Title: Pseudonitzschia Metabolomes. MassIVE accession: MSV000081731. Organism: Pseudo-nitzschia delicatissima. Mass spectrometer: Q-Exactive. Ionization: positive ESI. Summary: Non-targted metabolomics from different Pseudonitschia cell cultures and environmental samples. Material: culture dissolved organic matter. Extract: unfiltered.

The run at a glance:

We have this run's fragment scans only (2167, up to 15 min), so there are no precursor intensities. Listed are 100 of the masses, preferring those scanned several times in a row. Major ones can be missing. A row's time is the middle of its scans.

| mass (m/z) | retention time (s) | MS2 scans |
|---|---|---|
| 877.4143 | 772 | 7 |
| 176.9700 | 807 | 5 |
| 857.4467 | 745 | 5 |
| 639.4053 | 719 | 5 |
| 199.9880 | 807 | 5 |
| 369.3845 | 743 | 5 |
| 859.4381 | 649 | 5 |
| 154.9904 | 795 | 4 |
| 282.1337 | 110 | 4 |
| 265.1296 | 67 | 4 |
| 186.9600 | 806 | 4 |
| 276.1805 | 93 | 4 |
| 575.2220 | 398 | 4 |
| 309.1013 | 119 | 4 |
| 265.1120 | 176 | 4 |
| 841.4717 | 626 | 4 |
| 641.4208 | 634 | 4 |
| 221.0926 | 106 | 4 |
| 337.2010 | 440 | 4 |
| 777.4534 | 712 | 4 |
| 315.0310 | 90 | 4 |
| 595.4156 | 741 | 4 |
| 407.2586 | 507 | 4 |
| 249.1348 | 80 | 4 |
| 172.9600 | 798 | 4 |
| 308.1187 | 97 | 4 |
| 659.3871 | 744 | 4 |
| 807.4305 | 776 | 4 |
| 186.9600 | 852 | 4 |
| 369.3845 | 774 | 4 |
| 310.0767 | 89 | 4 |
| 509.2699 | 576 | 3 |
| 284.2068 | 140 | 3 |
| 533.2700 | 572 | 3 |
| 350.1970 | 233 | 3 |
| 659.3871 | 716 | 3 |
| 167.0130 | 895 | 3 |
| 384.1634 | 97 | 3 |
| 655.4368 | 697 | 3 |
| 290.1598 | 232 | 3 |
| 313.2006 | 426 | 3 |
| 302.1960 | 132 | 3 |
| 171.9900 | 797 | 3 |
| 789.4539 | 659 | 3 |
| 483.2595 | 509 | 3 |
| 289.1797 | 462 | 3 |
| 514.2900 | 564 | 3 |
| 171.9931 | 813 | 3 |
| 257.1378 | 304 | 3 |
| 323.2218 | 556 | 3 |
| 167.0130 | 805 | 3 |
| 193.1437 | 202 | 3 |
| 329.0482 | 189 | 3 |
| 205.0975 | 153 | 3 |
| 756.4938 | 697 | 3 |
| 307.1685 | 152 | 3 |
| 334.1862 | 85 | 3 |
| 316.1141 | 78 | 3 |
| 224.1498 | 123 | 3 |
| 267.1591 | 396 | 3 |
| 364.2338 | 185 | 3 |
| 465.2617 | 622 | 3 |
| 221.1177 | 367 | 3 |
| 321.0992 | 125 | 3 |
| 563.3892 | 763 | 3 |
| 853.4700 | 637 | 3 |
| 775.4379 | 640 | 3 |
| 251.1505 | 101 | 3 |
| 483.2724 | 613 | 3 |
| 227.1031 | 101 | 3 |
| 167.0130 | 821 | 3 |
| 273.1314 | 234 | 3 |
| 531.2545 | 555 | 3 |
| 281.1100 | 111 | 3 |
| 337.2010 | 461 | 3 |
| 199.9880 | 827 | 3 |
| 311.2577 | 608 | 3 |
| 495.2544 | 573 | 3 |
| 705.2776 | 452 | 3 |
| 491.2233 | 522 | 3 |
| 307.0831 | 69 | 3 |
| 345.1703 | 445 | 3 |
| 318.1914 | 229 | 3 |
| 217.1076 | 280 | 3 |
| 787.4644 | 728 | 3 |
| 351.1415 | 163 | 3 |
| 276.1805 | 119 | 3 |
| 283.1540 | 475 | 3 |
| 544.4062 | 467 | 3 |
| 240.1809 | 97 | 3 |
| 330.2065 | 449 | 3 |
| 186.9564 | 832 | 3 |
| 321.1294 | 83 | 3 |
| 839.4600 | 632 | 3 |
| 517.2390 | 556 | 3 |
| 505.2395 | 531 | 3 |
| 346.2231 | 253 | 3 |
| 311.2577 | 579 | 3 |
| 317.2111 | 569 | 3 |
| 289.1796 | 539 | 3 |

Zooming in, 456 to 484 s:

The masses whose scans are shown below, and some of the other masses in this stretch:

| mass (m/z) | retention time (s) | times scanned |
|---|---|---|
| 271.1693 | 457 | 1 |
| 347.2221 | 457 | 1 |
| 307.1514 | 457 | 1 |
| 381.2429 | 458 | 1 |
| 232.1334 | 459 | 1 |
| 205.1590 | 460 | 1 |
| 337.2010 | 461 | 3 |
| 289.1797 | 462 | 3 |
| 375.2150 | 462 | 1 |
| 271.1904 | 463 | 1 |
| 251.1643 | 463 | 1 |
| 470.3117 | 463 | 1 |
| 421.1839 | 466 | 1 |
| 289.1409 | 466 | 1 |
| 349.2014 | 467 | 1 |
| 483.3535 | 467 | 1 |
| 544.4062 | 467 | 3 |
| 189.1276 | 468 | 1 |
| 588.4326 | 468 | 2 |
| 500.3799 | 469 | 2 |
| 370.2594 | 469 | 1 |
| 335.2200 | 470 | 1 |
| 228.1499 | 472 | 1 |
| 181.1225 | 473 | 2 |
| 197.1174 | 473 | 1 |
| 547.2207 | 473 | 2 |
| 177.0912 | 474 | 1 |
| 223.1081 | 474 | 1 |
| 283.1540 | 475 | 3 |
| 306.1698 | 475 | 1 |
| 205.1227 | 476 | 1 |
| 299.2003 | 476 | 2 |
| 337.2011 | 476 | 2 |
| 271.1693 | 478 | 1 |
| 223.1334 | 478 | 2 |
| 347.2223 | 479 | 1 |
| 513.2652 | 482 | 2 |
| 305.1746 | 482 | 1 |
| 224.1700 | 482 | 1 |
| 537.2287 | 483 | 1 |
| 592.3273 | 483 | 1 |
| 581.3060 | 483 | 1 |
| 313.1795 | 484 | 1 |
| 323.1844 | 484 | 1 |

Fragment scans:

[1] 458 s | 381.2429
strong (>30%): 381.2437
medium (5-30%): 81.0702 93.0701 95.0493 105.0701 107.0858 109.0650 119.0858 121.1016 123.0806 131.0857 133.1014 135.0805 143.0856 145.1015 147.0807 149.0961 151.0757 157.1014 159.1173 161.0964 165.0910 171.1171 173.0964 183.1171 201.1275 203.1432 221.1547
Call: The ion is C25H33O3+.
Peaks: 381.2437 C25H33O3+ precursor; 221.1547 C14H21O2+; 203.1432 C14H19O+; 201.1275 C14H17O+; 183.1171 C14H15+; 173.0964 C12H13O+; 171.1171 C13H15+; 165.0910 C10H13O2+; 161.0964 C11H13O+; 159.1173 C12H15+; 157.1014 C12H13+; 151.0757 C9H11O2+; 149.0961 C10H13O+; 147.0807 C10H11O+; 145.1015 C11H13+; 143.0856 C11H11+; 135.0805 C9H11O+; 133.1014 C10H13+; 131.0857 C10H11+; 123.0806 C8H11O+; 121.1016 C9H13+; 119.0858 C9H11+; 109.0650 C7H9O+; 107.0858 C8H11+; 105.0701 C8H9+; 95.0493 C6H7O+; 93.0701 C7H9+; 81.0702 C6H9+

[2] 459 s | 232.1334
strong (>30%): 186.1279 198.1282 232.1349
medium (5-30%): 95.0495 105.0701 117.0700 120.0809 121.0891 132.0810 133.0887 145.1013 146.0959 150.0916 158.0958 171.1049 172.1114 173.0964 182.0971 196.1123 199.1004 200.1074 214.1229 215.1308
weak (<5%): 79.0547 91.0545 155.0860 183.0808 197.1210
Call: Likely formula C14H17NO2 ([M+H]+, ion C14H18NO2+).
Peaks: 232.1349 C14H18NO2+ precursor; 215.1308 C14H17NO+•; 214.1229 C14H16NO+ (loss of H2O); 200.1074 C13H14NO+ (loss of CH4O); 199.1004 C13H13NO+•; 196.1123 C14H14N+ (loss of 2 H2O); 186.1279 C13H16N+ (loss of CH2O2); 183.0808 C13H11O+; 182.0971 C13H12N+; 173.0964 C12H13O+ (loss of C2H5NO); 158.0958 C11H12N+ (loss of C3H6O2); 155.0860 C12H11+ (loss of C2H7NO2); 150.0916 C9H12NO+ (loss of C5H6O); 146.0959 C10H12N+ (loss of C4H6O2); 145.1013 C11H13+ (loss of C3H5NO2); 132.0810 C9H10N+; 120.0809 C8H10N+; 117.0700 C9H9+; 105.0701 C8H9+; 95.0495 C6H7O+; 91.0545 C7H7+; 79.0547 C6H7+

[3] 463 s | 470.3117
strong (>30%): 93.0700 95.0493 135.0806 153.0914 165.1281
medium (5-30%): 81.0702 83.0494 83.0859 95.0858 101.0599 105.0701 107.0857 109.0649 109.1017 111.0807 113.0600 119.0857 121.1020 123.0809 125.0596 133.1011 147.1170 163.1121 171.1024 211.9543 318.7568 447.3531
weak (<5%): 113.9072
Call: Likely formula C25H40O7 ([M+NH4]+, ion C25H44NO7+).
Peaks: 171.1024 C9H15O3+; 165.1281 C11H17O+; 163.1121 C11H15O+; 153.0914 C9H13O2+; 147.1170 C11H15+; 135.0806 C9H11O+; 133.1011 C10H13+; 125.0596 C7H9O2+; 123.0809 C8H11O+; 121.1020 C9H13+; 119.0857 C9H11+; 113.0600 C6H9O2+; 111.0807 C7H11O+; 109.1017 C8H13+; 109.0649 C7H9O+; 107.0857 C8H11+; 105.0701 C8H9+; 101.0599 C5H9O2+; 95.0858 C7H11+; 95.0493 C6H7O+; 93.0700 C7H9+; 83.0859 C6H11+; 83.0494 C5H7O+; 81.0702 C6H9+

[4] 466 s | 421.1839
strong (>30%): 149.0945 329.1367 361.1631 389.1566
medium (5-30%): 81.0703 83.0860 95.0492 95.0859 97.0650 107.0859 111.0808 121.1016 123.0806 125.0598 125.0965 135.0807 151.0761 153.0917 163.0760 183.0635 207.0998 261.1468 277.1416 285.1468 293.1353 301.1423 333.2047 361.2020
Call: The ion is C20H30NaO8+.
Peaks: 389.1566 C19H26NaO7+ (loss of CH4O); 361.1631 C18H26NaO6+ (loss of C2H4O2); 333.2047 C18H30NaO4+ (loss of C2O4); 329.1367 C17H22NaO5+ (loss of C3H8O3); 301.1423 C16H22NaO4+; 285.1468 C16H22NaO3+; 277.1416 C14H22NaO4+; 261.1468 C14H22NaO3+; 207.0998 C10H16NaO3+; 183.0635 C7H12NaO4+; 163.0760 C10H11O2+; 153.0917 C9H13O2+; 151.0761 C9H11O2+; 149.0945 C8H14NaO+; 135.0807 C9H11O+; 125.0965 C8H13O+; 125.0598 C7H9O2+; 123.0806 C8H11O+; 121.1016 C9H13+; 111.0808 C7H11O+; 107.0859 C8H11+; 97.0650 C6H9O+; 95.0859 C7H11+; 95.0492 C6H7O+; 83.0860 C6H11+; 81.0703 C6H9+

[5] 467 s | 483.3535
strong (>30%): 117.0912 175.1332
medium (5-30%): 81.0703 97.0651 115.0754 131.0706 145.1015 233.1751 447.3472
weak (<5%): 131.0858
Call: [M+H]+ of C24H50O9; probably PPG (8), CC(O)COC(C)COC(C)COC(C)COC(C)COC(C)COC(C)COC(C)CO or a near isomer.
Chance of each structure for C24H50O9 [M+H]+: 0.32 PPG (8), CC(O)COC(C)COC(C)COC(C)COC(C)COC(C)COC(C)COC(C)CO; 0.06 CC(O)COC(C)COC(C)COC(C)COCC(C)OCC(C)OCC(C)OCC(C)O; 0.62 something else
Peaks: 233.1751 C12H25O4+; 175.1332 C9H19O3+; 145.1015 C11H13+; 131.0858 C10H11+; 131.0706 C6H11O3+; 117.0912 C6H13O2+; 115.0754 C6H11O2+; 97.0651 C6H9O+; 81.0703 C6H9+

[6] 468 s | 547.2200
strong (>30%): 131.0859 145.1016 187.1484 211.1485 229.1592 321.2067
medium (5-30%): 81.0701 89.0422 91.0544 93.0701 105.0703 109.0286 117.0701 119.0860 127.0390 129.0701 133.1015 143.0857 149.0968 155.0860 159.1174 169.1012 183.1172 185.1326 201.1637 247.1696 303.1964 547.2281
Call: Tentatively the lipid SQMG 16:5 (C25H38O11S, [M+H]+).
Peaks: 547.2281 C25H39O11S+ precursor; 321.2067 C19H29O4+; 303.1964 C19H27O3+; 247.1696 C16H23O2+; 229.1592 C16H21O+; 211.1485 C16H19+; 201.1637 C15H21+; 187.1484 C14H19+; 185.1326 C14H17+; 183.1172 C14H15+; 169.1012 C13H13+; 159.1174 C12H15+; 155.0860 C12H11+; 149.0968 C10H13O+; 145.1016 C11H13+; 143.0857 C11H11+; 133.1015 C10H13+; 131.0859 C10H11+; 129.0701 C10H9+; 127.0390 C6H7O3+; 119.0860 C9H11+; 117.0701 C9H9+; 109.0286 C6H5O2+; 105.0703 C8H9+; 93.0701 C7H9+; 91.0544 C7H7+; 89.0422 C4H9S+; 81.0701 C6H9+

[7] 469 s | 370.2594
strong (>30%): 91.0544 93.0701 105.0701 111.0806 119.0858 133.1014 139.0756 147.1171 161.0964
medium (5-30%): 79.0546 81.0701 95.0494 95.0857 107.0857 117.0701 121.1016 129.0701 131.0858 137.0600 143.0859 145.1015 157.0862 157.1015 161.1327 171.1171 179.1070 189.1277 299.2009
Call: The ion is C20H36NO5+.
Peaks: 299.2009 C20H27O2+; 189.1277 C13H17O+; 179.1070 C11H15O2+; 171.1171 C13H15+; 161.1327 C12H17+; 161.0964 C11H13O+; 157.1015 C12H13+; 157.0862 C8H13O3+; 147.1171 C11H15+; 145.1015 C11H13+; 143.0859 C11H11+; 139.0756 C8H11O2+; 137.0600 C8H9O2+; 133.1014 C10H13+; 131.0858 C10H11+; 129.0701 C10H9+; 121.1016 C9H13+; 119.0858 C9H11+; 117.0701 C9H9+; 111.0806 C7H11O+; 107.0857 C8H11+; 105.0701 C8H9+; 95.0857 C7H11+; 95.0494 C6H7O+; 93.0701 C7H9+; 91.0544 C7H7+; 81.0701 C6H9+; 79.0546 C6H7+

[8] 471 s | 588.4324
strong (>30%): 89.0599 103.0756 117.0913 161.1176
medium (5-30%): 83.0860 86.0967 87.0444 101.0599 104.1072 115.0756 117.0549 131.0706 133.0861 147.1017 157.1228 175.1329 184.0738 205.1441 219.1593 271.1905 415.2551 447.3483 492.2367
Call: Likely formula C28H58O11 ([M+NH4]+, ion C28H62NO11+).
Chance of each structure for C28H58O11 [M+NH4]+: 0.09 OCCCCCCCCCCOCCOCCOCCOCCOCCOCCOCCOCCOCCO (in silico); 0.07 CCCCCCCCOCCOCCOCCOCCOCCOCCOCCOCCOCCOCCO; 0.04 CCCCCCCOCCOCCOCCOCCOCCOCCOCCOCCOCCOCCOC; 0.80 something else
Peaks: 415.2551 C18H39O10+; 271.1905 C15H27O4+; 219.1593 C11H23O4+; 205.1441 C10H21O4+; 175.1329 C9H19O3+; 161.1176 C8H17O3+; 157.1228 C9H17O2+; 147.1017 C7H15O3+; 133.0861 C6H13O3+; 131.0706 C6H11O3+; 117.0913 C6H13O2+; 117.0549 C5H9O3+; 115.0756 C6H11O2+; 103.0756 C5H11O2+; 101.0599 C5H9O2+; 89.0599 C4H9O2+; 87.0444 C4H7O2+; 83.0860 C6H11+

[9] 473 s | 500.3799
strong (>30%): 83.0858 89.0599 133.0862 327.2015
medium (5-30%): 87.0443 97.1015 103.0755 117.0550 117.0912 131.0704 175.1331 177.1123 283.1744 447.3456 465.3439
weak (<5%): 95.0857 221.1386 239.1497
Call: Comes out with scan 5, and together they fit one molecule, C24H50O9, as [M+H]+ there and [M+NH4]+ here. The ion is then C24H54NO9+.
Chance of each structure for C24H50O9 [M+NH4]+: 0.15 CCCCCCCCC(O)COCCOCCOCCOCCOCCOCCOCCO; 0.06 OCCCCCCCCCCOCCOCCOCCOCCOCCOCCOCCO (in silico); 0.79 something else
Peaks: 465.3439 C24H49O8+ (loss of H2O + NH3); 327.2015 C14H31O8+; 239.1497 C10H23O6+; 221.1386 C10H21O5+; 177.1123 C8H17O4+; 175.1331 C9H19O3+; 133.0862 C6H13O3+; 131.0704 C6H11O3+; 117.0912 C6H13O2+; 117.0550 C5H9O3+; 103.0755 C5H11O2+; 97.1015 C7H13+; 95.0857 C7H11+; 89.0599 C4H9O2+; 87.0443 C4H7O2+; 83.0858 C6H11+

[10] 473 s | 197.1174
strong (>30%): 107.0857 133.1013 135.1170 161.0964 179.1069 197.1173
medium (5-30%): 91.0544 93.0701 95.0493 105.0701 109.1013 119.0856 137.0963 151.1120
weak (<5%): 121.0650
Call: Level 2: Loliolide | C11H16O3 | [M+H]+ | CC1(C)CC(O)CC2(C)OC(=O)C=C12.
Peaks: 197.1173 C11H17O3+ precursor; 179.1069 C11H15O2+ (loss of H2O); 161.0964 C11H13O+ (loss of 2 H2O); 151.1120 C10H15O+ (loss of CH2O2); 137.0963 C9H13O+ (loss of C2H4O2); 135.1170 C10H15+ (loss of CH2O3); 133.1013 C10H13+ (loss of CH2O2 + H2O); 121.0650 C8H9O+ (loss of C3H8O2); 119.0856 C9H11+ (loss of C2H6O3); 109.1013 C8H13+ (loss of C3H4O3); 107.0857 C8H11+ (loss of C3H6O3); 105.0701 C8H9+ (loss of C3H8O3); 95.0493 C6H7O+; 93.0701 C7H9+; 91.0544 C7H7+

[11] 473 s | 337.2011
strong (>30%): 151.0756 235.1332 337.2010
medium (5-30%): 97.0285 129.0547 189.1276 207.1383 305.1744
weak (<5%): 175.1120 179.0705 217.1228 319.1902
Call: Likely formula C19H28O5 ([M+H]+, ion C19H29O5+).
Peaks: 337.2010 C19H29O5+ precursor; 319.1902 C19H27O4+ (loss of H2O); 305.1744 C18H25O4+ (loss of CH4O); 235.1332 C14H19O3+; 217.1228 C14H17O2+; 207.1383 C13H19O2+; 189.1276 C13H17O+; 179.0705 C10H11O3+; 175.1120 C12H15O+; 151.0756 C9H11O2+; 129.0547 C6H9O3+; 97.0285 C5H5O2+

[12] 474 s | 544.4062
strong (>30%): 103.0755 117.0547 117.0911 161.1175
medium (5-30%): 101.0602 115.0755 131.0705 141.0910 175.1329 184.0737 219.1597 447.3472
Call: Likely formula C26H54O10 ([M+NH4]+, ion C26H58NO10+).
Peaks: 219.1597 C11H23O4+; 175.1329 C9H19O3+; 161.1175 C8H17O3+; 141.0910 C8H13O2+; 131.0705 C6H11O3+; 117.0911 C6H13O2+; 117.0547 C5H9O3+; 115.0755 C6H11O2+; 103.0755 C5H11O2+; 101.0602 C5H9O2+

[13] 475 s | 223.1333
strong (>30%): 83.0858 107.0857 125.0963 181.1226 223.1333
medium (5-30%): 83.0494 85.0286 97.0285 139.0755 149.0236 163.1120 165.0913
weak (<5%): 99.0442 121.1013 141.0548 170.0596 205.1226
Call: The ion is C13H19O3+.
Peaks: 223.1333 C13H19O3+ precursor; 205.1226 C13H17O2+ (loss of H2O); 181.1226 C11H17O2+ (loss of C2H2O); 165.0913 C10H13O2+ (loss of C3H6O); 163.1120 C11H15O+ (loss of C2H4O2); 141.0548 C7H9O3+ (loss of C6H10); 139.0755 C8H11O2+ (loss of C5H8O); 125.0963 C8H13O+ (loss of C5H6O2); 121.1013 C9H13+; 107.0857 C8H11+; 99.0442 C5H7O2+; 97.0285 C5H5O2+; 85.0286 C4H5O2+; 83.0858 C6H11+; 83.0494 C5H7O+

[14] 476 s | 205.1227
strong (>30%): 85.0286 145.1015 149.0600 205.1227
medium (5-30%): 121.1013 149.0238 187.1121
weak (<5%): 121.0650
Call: The ion is C13H17O2+.
Peaks: 205.1227 C13H17O2+ precursor; 187.1121 C13H15O+ (loss of H2O); 149.0600 C9H9O2+ (loss of C4H8); 145.1015 C11H13+ (loss of C2H4O2); 121.1013 C9H13+ (loss of C4H4O2); 121.0650 C8H9O+ (loss of C5H8O); 85.0286 C4H5O2+

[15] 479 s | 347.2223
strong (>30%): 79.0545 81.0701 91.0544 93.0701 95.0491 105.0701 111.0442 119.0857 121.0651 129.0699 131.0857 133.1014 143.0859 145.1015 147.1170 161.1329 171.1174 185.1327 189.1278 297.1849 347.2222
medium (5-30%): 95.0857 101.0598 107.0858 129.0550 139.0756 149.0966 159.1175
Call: Likely formula C21H30O4 ([M+H]+, ion C21H31O4+).
Peaks: 347.2222 C21H31O4+ precursor; 297.1849 C20H25O2+; 189.1278 C13H17O+; 185.1327 C14H17+; 171.1174 C13H15+; 161.1329 C12H17+; 159.1175 C12H15+; 149.0966 C10H13O+; 147.1170 C11H15+; 145.1015 C11H13+; 143.0859 C11H11+; 139.0756 C8H11O2+; 133.1014 C10H13+; 131.0857 C10H11+; 129.0699 C10H9+; 129.0550 C6H9O3+; 121.0651 C8H9O+; 119.0857 C9H11+; 111.0442 C6H7O2+; 107.0858 C8H11+; 105.0701 C8H9+; 101.0598 C5H9O2+; 95.0857 C7H11+; 95.0491 C6H7O+; 93.0701 C7H9+; 91.0544 C7H7+; 81.0701 C6H9+; 79.0545 C6H7+

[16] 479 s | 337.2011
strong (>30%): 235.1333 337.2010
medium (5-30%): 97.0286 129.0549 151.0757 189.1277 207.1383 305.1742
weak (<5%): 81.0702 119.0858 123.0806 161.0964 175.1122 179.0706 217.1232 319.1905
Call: The ion is C19H29O5+.
Peaks: 337.2010 C19H29O5+ precursor; 319.1905 C19H27O4+ (loss of H2O); 305.1742 C18H25O4+ (loss of CH4O); 235.1333 C14H19O3+; 217.1232 C14H17O2+; 207.1383 C13H19O2+; 189.1277 C13H17O+; 179.0706 C10H11O3+; 175.1122 C12H15O+; 161.0964 C11H13O+; 151.0757 C9H11O2+; 129.0549 C6H9O3+; 123.0806 C8H11O+; 119.0858 C9H11+; 97.0286 C5H5O2+; 81.0702 C6H9+

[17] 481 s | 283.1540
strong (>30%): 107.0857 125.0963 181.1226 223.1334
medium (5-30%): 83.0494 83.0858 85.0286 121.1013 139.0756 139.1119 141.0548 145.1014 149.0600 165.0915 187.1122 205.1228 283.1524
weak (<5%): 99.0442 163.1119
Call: The ion is C15H23O5+.
Peaks: 283.1524 C15H23O5+ precursor; 223.1334 C13H19O3+ (loss of C2H4O2); 205.1228 C13H17O2+ (loss of C2H6O3); 187.1122 C13H15O+; 181.1226 C11H17O2+; 165.0915 C10H13O2+; 163.1119 C11H15O+; 149.0600 C9H9O2+; 145.1014 C11H13+; 141.0548 C7H9O3+; 139.1119 C9H15O+; 139.0756 C8H11O2+; 125.0963 C8H13O+; 121.1013 C9H13+; 107.0857 C8H11+; 99.0442 C5H7O2+; 85.0286 C4H5O2+; 83.0858 C6H11+; 83.0494 C5H7O+

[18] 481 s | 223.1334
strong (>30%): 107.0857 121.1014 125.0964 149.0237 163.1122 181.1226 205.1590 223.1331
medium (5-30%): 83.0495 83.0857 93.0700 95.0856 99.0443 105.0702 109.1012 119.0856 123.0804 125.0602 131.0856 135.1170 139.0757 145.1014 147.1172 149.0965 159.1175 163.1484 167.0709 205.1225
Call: The ion is C13H19O3+.
Peaks: 223.1331 C13H19O3+ precursor; 205.1225 C13H17O2+ (loss of H2O); 181.1226 C11H17O2+ (loss of C2H2O); 167.0709 C9H11O3+ (loss of C4H8); 163.1122 C11H15O+ (loss of C2H4O2); 159.1175 C12H15+ (loss of CH2O2 + H2O); 149.0965 C10H13O+ (loss of C3H6O2); 147.1172 C11H15+ (loss of C2H4O3); 145.1014 C11H13+ (loss of C2H6O3); 139.0757 C8H11O2+ (loss of C5H8O); 135.1170 C10H15+ (loss of C3H4O3); 131.0856 C10H11+ (loss of C3H8O3); 125.0964 C8H13O+ (loss of C5H6O2); 125.0602 C7H9O2+ (loss of C6H10O); 123.0804 C8H11O+; 121.1014 C9H13+; 119.0856 C9H11+; 109.1012 C8H13+; 107.0857 C8H11+; 105.0702 C8H9+; 99.0443 C5H7O2+; 95.0856 C7H11+; 93.0700 C7H9+; 83.0857 C6H11+; 83.0495 C5H7O+

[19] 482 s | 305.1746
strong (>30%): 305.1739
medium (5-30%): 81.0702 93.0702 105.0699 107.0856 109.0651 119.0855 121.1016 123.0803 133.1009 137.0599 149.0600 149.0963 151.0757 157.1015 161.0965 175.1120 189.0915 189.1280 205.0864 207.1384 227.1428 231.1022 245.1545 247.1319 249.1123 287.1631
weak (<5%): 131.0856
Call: The ion is C18H25O4+.
Peaks: 305.1739 C18H25O4+ precursor; 249.1123 C14H17O4+ (loss of C4H8); 245.1545 C16H21O2+ (loss of C2H4O2); 231.1022 C14H15O3+ (loss of C4H10O); 227.1428 C16H19O+ (loss of C2H6O3); 207.1384 C13H19O2+ (loss of C5H6O2); 205.0864 C12H13O3+; 189.1280 C13H17O+; 189.0915 C12H13O2+; 175.1120 C12H15O+; 161.0965 C11H13O+; 157.1015 C12H13+; 151.0757 C9H11O2+; 149.0963 C10H13O+; 149.0600 C9H9O2+; 137.0599 C8H9O2+; 133.1009 C10H13+; 131.0856 C10H11+; 123.0803 C8H11O+; 121.1016 C9H13+; 119.0855 C9H11+; 109.0651 C7H9O+; 107.0856 C8H11+; 105.0699 C8H9+; 93.0702 C7H9+; 81.0702 C6H9+

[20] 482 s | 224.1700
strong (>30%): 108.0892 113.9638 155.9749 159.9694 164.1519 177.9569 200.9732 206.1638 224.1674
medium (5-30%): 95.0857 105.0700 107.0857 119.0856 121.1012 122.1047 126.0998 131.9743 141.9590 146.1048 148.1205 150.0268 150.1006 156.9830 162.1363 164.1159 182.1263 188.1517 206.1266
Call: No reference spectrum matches. Formula: undetermined.

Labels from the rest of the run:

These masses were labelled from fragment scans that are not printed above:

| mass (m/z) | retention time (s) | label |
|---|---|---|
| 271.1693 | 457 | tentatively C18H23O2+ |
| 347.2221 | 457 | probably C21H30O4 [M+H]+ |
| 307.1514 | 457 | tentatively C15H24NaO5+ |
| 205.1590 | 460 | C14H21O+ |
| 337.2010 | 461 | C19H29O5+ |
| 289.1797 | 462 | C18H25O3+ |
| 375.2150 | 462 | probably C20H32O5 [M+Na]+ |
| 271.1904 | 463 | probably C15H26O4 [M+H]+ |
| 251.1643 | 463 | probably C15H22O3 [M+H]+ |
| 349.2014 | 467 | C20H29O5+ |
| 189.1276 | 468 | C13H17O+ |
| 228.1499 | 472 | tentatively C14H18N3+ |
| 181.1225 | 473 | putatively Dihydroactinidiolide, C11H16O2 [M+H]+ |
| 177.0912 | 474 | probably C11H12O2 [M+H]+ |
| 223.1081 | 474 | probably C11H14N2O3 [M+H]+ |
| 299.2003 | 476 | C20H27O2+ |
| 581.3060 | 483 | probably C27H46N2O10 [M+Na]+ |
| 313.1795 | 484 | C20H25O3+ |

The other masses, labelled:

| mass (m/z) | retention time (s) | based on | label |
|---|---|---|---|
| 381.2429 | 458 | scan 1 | C25H33O3+ |
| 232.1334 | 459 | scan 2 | probably C14H17NO2 [M+H]+ |
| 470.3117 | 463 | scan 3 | probably C25H40O7 [M+NH4]+ |
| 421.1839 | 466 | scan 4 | C20H30NaO8+ |
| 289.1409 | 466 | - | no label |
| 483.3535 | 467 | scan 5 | likely PPG (8) or an isomer, C24H50O9 [M+H]+, usually a lab contaminant |
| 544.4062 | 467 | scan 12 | probably C26H54O10 [M+NH4]+ |
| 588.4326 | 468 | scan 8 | probably C28H58O11 [M+NH4]+ |
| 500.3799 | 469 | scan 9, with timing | probably [M+NH4]+ of the molecule that gives 483.3535 (likely PPG (8) or an isomer), usually a lab contaminant |
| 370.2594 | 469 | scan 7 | C20H36NO5+ |
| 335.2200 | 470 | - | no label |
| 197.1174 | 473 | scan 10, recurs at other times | putatively Loliolide, C11H16O3 [M+H]+ (perhaps background, or a peak's tail) |
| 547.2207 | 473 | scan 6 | tentatively SQMG 16:5, C25H38O11S [M+H]+ |
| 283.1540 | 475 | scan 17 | C15H23O5+ |
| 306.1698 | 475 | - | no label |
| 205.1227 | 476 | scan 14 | C13H17O2+ |
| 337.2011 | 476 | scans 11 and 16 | probably C19H28O5 [M+H]+ |
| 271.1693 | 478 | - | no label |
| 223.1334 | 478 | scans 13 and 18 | C13H19O3+ |
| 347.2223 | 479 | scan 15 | probably C21H30O4 [M+H]+ |
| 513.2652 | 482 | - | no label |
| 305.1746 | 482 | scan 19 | C18H25O4+ |
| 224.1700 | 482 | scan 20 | no label |
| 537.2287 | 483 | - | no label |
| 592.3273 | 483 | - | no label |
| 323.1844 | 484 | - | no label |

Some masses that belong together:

- At 467 s, 2 masses probably come from one molecule, likely PPG (8) or an isomer (C24H50O9), usually a lab contaminant: 483.3535 [M+H]+ and 500.3799 [M+NH4]+.